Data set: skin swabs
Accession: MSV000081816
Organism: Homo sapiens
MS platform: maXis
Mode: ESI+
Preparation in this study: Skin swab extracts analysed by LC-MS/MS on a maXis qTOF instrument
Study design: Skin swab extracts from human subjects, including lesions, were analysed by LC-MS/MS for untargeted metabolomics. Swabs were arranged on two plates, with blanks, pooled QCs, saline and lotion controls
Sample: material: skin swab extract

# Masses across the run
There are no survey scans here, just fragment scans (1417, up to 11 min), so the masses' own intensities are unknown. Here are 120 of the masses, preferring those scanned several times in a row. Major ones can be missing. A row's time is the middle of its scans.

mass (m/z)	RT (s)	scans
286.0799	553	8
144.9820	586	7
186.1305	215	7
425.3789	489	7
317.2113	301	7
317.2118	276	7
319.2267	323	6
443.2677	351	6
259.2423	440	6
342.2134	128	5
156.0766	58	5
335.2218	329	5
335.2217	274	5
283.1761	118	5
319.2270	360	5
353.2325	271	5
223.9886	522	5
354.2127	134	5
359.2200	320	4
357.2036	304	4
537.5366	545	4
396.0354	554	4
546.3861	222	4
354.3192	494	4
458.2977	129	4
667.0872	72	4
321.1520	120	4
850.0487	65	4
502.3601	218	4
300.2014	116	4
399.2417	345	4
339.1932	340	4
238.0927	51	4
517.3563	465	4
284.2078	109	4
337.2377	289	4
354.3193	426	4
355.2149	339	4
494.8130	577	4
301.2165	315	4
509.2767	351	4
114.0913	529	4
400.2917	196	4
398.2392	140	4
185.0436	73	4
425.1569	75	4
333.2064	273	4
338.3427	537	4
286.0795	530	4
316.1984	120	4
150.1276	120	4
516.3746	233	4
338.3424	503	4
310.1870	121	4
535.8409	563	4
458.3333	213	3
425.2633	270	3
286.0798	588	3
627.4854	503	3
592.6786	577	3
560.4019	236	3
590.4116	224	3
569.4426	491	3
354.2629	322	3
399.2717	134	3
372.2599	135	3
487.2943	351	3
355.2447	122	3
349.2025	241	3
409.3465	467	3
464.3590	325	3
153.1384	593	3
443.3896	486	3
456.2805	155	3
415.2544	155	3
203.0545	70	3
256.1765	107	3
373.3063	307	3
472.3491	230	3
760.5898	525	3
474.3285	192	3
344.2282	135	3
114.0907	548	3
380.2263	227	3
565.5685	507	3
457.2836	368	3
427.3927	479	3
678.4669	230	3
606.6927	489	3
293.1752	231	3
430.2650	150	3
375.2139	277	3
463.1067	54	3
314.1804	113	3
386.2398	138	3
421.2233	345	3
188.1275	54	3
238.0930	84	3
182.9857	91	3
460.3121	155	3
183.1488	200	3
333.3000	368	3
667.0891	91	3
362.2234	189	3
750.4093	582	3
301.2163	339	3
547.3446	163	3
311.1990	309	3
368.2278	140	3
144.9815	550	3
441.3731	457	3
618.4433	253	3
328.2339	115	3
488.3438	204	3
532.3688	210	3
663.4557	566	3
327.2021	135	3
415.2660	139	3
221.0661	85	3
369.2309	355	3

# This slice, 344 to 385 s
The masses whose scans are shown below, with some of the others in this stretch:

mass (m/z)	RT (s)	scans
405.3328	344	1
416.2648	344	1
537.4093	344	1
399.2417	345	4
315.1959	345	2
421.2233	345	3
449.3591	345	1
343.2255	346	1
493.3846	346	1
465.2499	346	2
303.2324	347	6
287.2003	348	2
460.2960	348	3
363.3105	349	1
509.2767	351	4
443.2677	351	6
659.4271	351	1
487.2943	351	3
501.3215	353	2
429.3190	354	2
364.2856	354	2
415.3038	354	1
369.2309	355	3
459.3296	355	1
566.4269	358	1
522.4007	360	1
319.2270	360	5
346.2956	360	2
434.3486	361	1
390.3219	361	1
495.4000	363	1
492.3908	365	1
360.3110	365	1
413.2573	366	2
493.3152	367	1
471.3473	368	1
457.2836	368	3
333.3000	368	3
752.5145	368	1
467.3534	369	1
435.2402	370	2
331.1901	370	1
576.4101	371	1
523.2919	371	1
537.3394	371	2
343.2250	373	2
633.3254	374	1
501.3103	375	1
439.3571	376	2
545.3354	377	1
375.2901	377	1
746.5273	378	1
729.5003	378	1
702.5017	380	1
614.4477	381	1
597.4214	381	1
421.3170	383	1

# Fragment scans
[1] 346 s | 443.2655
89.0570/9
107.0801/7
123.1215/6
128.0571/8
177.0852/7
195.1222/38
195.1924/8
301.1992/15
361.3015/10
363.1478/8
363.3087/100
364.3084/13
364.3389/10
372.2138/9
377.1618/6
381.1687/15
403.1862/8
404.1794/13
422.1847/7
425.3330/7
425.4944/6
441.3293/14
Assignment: Precursor loses SO3 to 363.3087. Likely CCCCCCCCCCCCOCCOCCOCCOCCOS(=O)(=O)O or a close isomer (C20H42O8S, [M+H]+). Likely class: Organic sulfuric acids and derivatives. A better scan would help confirm this.

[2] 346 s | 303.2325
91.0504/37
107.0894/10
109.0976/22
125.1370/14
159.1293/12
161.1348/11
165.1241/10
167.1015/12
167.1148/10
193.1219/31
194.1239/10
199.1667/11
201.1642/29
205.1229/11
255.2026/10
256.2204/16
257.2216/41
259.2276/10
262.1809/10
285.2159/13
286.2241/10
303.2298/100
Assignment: Assigned ions: 205.1229 C13H17O2+, 201.1642 C15H21+, 199.1667 C12H23O2+, 193.1219 C12H17O2+. Tentative composition C20H31O2+.

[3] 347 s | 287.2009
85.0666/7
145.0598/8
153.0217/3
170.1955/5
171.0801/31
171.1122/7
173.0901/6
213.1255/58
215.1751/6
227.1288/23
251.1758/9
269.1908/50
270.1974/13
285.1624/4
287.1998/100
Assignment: Precursor loses H2O to 269.1908. C19H27O2+; most likely C19H26O2 as [M+H]+. No structure assigned.

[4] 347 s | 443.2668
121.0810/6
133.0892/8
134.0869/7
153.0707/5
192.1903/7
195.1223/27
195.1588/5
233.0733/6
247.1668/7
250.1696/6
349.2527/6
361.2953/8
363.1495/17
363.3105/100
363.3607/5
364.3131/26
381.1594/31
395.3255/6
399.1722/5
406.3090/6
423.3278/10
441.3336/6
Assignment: Precursor loses SO3 to 363.3105. Likely CCCCCCCCCCCCOCCOCCOCCOCCOS(=O)(=O)O or a close isomer (C20H42O8S, [M+H]+). A better scan would help confirm this.

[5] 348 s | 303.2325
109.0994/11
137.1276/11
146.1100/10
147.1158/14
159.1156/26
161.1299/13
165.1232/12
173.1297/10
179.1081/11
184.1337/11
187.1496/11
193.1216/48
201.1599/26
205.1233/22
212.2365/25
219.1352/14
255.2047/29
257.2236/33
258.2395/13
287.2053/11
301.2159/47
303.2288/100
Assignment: The ion is C20H31O2+.

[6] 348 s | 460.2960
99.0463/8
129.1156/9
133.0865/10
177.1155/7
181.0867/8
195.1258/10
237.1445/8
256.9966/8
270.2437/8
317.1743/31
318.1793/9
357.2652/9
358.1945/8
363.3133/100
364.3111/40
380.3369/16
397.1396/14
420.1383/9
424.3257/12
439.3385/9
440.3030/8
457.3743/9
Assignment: Appears at about the same time as scan 1, and together they fit one molecule, C20H42O8S, as [M+H]+ there and [M+NH4]+ here. That would make the ion C20H46NO8S+.

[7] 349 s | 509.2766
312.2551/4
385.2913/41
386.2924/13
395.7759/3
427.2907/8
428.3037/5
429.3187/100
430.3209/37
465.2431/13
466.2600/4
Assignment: [M+Na]+ of C22H46O9S; a weak lead is C12-alkyl-5-ethoxy-sulfate, CCCCCCCCCCCCOCCOCCOCCOCCOCCOS(=O)(=O)O or something close to it. Likely class: Organic sulfuric acids and derivatives. A better scan would help confirm this.

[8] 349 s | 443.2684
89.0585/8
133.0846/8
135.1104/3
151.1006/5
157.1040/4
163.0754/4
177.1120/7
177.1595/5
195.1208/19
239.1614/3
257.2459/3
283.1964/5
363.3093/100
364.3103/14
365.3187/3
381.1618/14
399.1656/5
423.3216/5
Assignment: Peaks explained: 363.3093 C20H43O5+, 133.0846 C6H13O3+, 89.0585 C4H9O2+. Likely CCCCCCCCCCCCOCCOCCOCCOCCOS(=O)(=O)O or a close isomer (C20H42O8S, [M+H]+). Likely class: Organic sulfuric acids and derivatives.

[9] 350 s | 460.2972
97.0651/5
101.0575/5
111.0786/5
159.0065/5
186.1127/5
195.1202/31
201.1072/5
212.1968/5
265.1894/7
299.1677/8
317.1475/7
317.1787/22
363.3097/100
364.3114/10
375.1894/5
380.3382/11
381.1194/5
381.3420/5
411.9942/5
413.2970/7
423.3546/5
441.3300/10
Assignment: Elutes with scan 1, and the two masses fit one molecule, C20H42O8S, as [M+H]+ there and [M+NH4]+ here. [M+NH4]+ of C20H42O8S; a weak lead is CCCCCCCCCCCCOCCOCCOCCOCCOS(=O)(=O)O or something close to it. Likely class: Organic sulfuric acids and derivatives. A better scan would help confirm this.

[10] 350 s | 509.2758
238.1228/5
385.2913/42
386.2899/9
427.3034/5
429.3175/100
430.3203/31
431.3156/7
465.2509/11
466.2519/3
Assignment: [M+Na]+ of C22H46O9S; a weak lead is C12-alkyl-5-ethoxy-sulfate, CCCCCCCCCCCCOCCOCCOCCOCCOCCOS(=O)(=O)O or something close to it. A better scan would help confirm this.

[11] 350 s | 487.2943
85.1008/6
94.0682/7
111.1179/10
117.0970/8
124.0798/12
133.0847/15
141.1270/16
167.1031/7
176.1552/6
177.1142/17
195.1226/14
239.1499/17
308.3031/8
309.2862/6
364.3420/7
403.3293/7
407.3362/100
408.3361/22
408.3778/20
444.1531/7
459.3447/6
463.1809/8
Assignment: Elutes with scan 7, and together they fit one molecule, C22H46O9S, as [M+Na]+ there and [M+H]+ here. Precursor loses SO3 to 407.3362. Likely C12-alkyl-5-ethoxy-sulfate, CCCCCCCCCCCCOCCOCCOCCOCCOCCOS(=O)(=O)O or a close isomer (C22H46O9S, [M+H]+). A better scan would help confirm this.

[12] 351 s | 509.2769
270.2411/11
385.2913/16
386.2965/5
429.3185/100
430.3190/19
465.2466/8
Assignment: Elutes with scan 11, and the two masses fit one molecule, C22H46O9S, as [M+H]+ there and [M+Na]+ here. Fragments: 429.3185 C22H46NaO6+, 385.2913 C20H42NaO5+. [M+Na]+ of C22H46O9S; a weak lead is C12-alkyl-5-ethoxy-sulfate, CCCCCCCCCCCCOCCOCCOCCOCCOCCOS(=O)(=O)O or something close to it. Likely class: Organic sulfuric acids and derivatives.

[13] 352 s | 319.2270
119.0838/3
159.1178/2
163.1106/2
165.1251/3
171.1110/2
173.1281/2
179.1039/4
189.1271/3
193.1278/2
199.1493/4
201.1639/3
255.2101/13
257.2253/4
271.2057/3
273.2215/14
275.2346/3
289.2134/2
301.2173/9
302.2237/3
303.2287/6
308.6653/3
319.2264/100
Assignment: The ion is C20H31O3+.

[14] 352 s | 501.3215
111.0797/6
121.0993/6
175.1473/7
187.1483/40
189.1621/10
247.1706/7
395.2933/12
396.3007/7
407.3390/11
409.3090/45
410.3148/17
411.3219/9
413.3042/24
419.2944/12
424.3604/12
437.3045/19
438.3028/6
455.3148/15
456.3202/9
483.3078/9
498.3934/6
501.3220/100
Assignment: The ion is C30H45O6+.

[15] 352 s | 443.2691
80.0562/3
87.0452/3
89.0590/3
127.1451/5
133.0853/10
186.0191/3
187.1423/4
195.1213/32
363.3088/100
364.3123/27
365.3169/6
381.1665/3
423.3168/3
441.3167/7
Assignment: Likely CCCCCCCCCCCCOCCOCCOCCOCCOS(=O)(=O)O or a close isomer (C20H42O8S, [M+H]+). Likely class: Organic sulfuric acids and derivatives.

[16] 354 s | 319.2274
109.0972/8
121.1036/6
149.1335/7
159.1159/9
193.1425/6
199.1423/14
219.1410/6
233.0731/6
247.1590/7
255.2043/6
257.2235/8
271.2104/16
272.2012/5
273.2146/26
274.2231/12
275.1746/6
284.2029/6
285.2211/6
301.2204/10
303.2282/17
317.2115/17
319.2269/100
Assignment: Tentative composition C20H31O3+.

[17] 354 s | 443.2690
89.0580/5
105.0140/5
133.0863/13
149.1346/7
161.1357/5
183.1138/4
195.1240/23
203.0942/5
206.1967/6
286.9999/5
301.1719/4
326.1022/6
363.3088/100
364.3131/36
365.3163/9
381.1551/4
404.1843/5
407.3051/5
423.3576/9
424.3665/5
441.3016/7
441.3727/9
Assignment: Likely CCCCCCCCCCCCOCCOCCOCCOCCOS(=O)(=O)O or a close isomer (C20H42O8S, [M+H]+). A better scan would help confirm this.

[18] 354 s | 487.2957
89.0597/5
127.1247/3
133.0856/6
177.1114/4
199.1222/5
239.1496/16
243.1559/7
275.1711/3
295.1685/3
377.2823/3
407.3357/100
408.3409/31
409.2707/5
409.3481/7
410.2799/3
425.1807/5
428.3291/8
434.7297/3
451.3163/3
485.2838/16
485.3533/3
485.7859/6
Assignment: Appears at about the same time as scan 7, and the two masses fit one molecule, C22H46O9S, as [M+Na]+ there and [M+H]+ here. [M+H]+ of C22H46O9S; a weak lead is C12-alkyl-5-ethoxy-sulfate, CCCCCCCCCCCCOCCOCCOCCOCCOCCOS(=O)(=O)O or something close to it. Likely class: Organic sulfuric acids and derivatives. This ion alone may not settle the call.

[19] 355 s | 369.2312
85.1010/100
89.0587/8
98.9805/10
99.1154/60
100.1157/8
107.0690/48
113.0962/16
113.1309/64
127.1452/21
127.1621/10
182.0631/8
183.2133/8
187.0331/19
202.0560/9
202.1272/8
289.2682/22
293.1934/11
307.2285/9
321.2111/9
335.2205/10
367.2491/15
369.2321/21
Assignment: Assigned product ions: 113.1309 C8H17+, 99.1154 C7H15+, 85.1010 C6H13+. C17H37O6S+; most likely C17H36O6S as [M+H]+. No structure assigned. Likely class: Organic sulfuric acids and derivatives.
Ranked candidates for C17H36O6S [M+H]+:
2-(2-tridecoxyethoxy)ethyl hydrogen sulfate, CCCCCCCCCCCCCOCCOCCOS(=O)(=O)O 27%
2-(2-tridecan-2-yloxyethoxy)ethyl hydrogen sulfate, CCCCCCCCCCCC(C)OCCOCCOS(=O)(=O)O 7%
other 66%

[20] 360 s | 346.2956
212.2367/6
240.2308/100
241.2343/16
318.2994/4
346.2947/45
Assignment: Assigned ions: 318.2994 C18H40NO3+, 240.2308 C15H30NO+, 212.2367 C14H30N+. C19H40NO4+; most likely C19H39NO4 as [M+H]+. No structure assigned.
Ranked candidates for C19H39NO4 [M+H]+:
CCCCCCCCCCCCN(C=O)CCOCCOCCO (in silico) 15%
other 85%

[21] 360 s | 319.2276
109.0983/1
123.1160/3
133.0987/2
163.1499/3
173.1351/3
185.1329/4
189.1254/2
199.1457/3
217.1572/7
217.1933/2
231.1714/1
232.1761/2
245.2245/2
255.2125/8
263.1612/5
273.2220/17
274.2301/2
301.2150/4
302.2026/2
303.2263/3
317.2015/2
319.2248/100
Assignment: Peaks explained: 301.2150 C20H29O2+, 273.2220 C19H29O+, 263.1612 C16H23O3+, 255.2125 C19H27+, 217.1572 C15H21O+, 185.1329 C14H17+. The ion is C20H31O3+.

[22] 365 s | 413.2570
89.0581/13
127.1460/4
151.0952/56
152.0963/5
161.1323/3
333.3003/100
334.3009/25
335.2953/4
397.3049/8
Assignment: Precursor loses SO3 to 333.3003. C19H41O7S+; most likely C19H40O7S as [M+H]+. No structure assigned. Likely class: Organic sulfuric acids and derivatives. A better scan would help confirm this.
Ranked candidates for C19H40O7S [M+H]+:
2-[2-(2-tridecoxyethoxy)ethoxy]ethyl hydrogen sulfate, CCCCCCCCCCCCCOCCOCCOCCOS(=O)(=O)O 39%
other 61%

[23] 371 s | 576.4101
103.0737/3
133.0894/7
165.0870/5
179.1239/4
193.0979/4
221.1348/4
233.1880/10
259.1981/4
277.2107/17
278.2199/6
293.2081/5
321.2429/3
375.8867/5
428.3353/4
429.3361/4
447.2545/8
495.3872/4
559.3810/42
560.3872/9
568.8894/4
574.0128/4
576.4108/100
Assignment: Precursor loses NH3 to 559.3810.

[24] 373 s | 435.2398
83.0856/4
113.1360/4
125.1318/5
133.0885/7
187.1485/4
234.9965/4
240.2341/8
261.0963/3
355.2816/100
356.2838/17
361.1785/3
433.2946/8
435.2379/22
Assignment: Appears at about the same time as scan 22, and together they fit one molecule, C19H40O7S, as [M+H]+ there and [M+Na]+ here. Precursor loses SO3 to 355.2816. [M+Na]+ of C19H40O7S; a weak lead is 2-[2-(2-tridecoxyethoxy)ethoxy]ethyl hydrogen sulfate, CCCCCCCCCCCCCOCCOCCOCCOS(=O)(=O)O or something close to it. A better scan would help confirm this.

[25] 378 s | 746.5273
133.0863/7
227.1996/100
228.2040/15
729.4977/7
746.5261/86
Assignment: Assigned ions: 729.4977 C36H73O14+, 227.1996 C14H27O2+, 133.0863 C6H13O3+. Likely CCCCCCCCCCCC(=O)OCCOCCOCCOCCOCCOCCOCCOCCOCCOCCOCCOCCO or a close isomer (C36H72O14, [M+NH4]+). Likely class: Fatty Acyls.

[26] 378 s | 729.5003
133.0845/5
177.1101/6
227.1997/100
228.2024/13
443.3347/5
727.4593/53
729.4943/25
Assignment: Appears at about the same time as scan 25, and together they fit one molecule, C36H72O14, as [M+NH4]+ there and [M+H]+ here. [M+H]+ of C36H72O14; a weak lead is CCCCCCCCCCCC(=O)OCCOCCOCCOCCOCCOCCOCCOCCOCCOCCOCCOCCO or something close to it. A better scan would help confirm this.

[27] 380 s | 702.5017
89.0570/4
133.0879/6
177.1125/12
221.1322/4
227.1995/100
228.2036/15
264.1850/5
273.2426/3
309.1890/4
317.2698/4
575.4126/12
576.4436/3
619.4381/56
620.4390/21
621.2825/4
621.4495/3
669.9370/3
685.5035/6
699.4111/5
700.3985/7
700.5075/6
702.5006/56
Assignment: The ion is C34H72NO13+. A better scan would help confirm this.

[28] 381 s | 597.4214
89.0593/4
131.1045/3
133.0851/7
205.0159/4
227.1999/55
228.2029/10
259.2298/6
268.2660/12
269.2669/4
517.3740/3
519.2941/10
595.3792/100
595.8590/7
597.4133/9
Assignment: Assigned ions: 227.1999 C14H27O2+, 133.0851 C6H13O3+. C30H61O11+; most likely C30H60O11 as [M+H]+. No structure assigned. Much of the strong signal is not assigned to this ion.

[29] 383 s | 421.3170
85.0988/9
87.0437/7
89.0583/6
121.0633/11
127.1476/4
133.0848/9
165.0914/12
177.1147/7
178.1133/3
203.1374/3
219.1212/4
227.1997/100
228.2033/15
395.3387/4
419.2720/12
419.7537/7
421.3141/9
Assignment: By mass alone: 89.0583 C4H9O2+, 87.0437 C4H7O2+.

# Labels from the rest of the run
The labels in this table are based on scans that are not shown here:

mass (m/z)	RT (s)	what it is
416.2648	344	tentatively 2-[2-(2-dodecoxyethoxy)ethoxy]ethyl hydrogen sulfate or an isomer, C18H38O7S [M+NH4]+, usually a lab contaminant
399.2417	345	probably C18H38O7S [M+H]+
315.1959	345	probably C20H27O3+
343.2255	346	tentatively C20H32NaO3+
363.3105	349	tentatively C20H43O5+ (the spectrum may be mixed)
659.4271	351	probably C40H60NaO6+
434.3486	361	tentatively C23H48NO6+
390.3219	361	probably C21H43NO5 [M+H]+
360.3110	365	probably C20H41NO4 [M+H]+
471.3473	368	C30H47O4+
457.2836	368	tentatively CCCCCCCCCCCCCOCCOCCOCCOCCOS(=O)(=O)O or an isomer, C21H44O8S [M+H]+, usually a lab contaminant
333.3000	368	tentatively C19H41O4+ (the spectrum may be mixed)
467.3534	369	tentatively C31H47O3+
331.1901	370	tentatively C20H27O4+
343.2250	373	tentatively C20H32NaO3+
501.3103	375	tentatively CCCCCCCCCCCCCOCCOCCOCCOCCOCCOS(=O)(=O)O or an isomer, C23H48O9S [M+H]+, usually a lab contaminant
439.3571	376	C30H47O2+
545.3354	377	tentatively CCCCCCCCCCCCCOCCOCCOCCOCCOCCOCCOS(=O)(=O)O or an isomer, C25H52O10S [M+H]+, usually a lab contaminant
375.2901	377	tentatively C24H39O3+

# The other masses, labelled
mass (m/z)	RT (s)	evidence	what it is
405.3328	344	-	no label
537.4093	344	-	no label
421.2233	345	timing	probably [M+Na]+ of the molecule that gives 416.2648 (C18H38O7S), usually a lab contaminant
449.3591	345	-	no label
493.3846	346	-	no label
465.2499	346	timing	probably [M+Na]+ of the molecule that gives 443.2677 (likely CCCCCCCCCCCCOCCOCCOCCOCCOS(=O)(=O)O or an isomer), usually a lab contaminant
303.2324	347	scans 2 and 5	tentatively C20H31O2+
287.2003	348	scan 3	probably C19H26O2 [M+H]+
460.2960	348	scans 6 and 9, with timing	probably [M+NH4]+ of the molecule that gives 443.2677 (likely CCCCCCCCCCCCOCCOCCOCCOCCOS(=O)(=O)O or an isomer), usually a lab contaminant
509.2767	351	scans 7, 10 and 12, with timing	probably [M+Na]+ of the molecule that gives 487.2943 (likely C12-alkyl-5-ethoxy-sulfate or an isomer), usually a lab contaminant
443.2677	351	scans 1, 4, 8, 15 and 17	likely CCCCCCCCCCCCOCCOCCOCCOCCOS(=O)(=O)O or an isomer, C20H42O8S [M+H]+, usually a lab contaminant
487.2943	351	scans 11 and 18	likely C12-alkyl-5-ethoxy-sulfate or an isomer, C22H46O9S [M+H]+, usually a lab contaminant
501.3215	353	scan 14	C30H45O6+
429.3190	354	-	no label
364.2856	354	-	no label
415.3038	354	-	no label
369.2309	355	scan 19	probably C17H36O6S [M+H]+, in a PEG-type series, so probably a contaminant
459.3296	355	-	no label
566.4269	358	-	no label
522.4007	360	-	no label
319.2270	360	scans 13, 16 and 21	C20H31O3+
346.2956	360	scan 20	probably C19H39NO4 [M+H]+
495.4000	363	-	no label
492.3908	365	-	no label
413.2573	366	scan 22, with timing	probably [M+H]+ of the molecule that gives 435.2402 (C19H40O7S), usually a lab contaminant
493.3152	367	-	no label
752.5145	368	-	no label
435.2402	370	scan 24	tentatively 2-[2-(2-tridecoxyethoxy)ethoxy]ethyl hydrogen sulfate or an isomer, C19H40O7S [M+Na]+, usually a lab contaminant
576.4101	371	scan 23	no label
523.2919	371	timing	probably [M+Na]+ of the molecule that gives 501.3103 (tentatively CCCCCCCCCCCCCOCCOCCOCCOCCOCCOS(=O)(=O)O or an isomer), usually a lab contaminant
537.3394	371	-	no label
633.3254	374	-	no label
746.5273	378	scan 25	likely CCCCCCCCCCCC(=O)OCCOCCOCCOCCOCCOCCOCCOCCOCCOCCOCCOCCO or an isomer, C36H72O14 [M+NH4]+, usually a lab contaminant
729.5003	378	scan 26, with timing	probably [M+H]+ of the molecule that gives 746.5273 (C36H72O14), usually a lab contaminant
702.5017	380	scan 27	probably C34H72NO13+
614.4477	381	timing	probably [M+NH4]+ of the molecule that gives 597.4214 (C30H60O11)
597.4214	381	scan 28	probably C30H60O11 [M+H]+ (the spectrum may be mixed)
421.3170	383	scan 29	no label

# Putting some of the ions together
- At 344 s, 2 masses probably come from one molecule, tentatively 2-[2-(2-dodecoxyethoxy)ethoxy]ethyl hydrogen sulfate or an isomer (C18H38O7S), usually a lab contaminant: 416.2648 [M+NH4]+ and 421.2233 [M+Na]+.
- At 351 s, 3 masses probably come from one molecule, likely CCCCCCCCCCCCOCCOCCOCCOCCOS(=O)(=O)O or an isomer (C20H42O8S), usually a lab contaminant: 443.2677 [M+H]+, 465.2499 [M+Na]+ and 460.2960 [M+NH4]+.
- At 351 s, 2 masses probably come from one molecule, likely C12-alkyl-5-ethoxy-sulfate or an isomer (C22H46O9S), usually a lab contaminant: 487.2943 [M+H]+ and 509.2767 [M+Na]+.
- At 370 s, 2 masses probably come from one molecule, tentatively 2-[2-(2-tridecoxyethoxy)ethoxy]ethyl hydrogen sulfate or an isomer (C19H40O7S), usually a lab contaminant: 435.2402 [M+Na]+ and 413.2573 [M+H]+.
- At 375 s, 2 masses probably come from one molecule, tentatively CCCCCCCCCCCCCOCCOCCOCCOCCOCCOS(=O)(=O)O or an isomer (C23H48O9S), usually a lab contaminant: 501.3103 [M+H]+ and 523.2919 [M+Na]+.
- At 378 s, 2 masses probably come from one molecule, likely CCCCCCCCCCCC(=O)OCCOCCOCCOCCOCCOCCOCCOCCOCCOCCOCCOCCO or an isomer (C36H72O14), usually a lab contaminant: 746.5273 [M+NH4]+ and 729.5003 [M+H]+.
- At 381 s, 2 masses probably come from one molecule, C30H60O11: 597.4214 [M+H]+ and 614.4477 [M+NH4]+.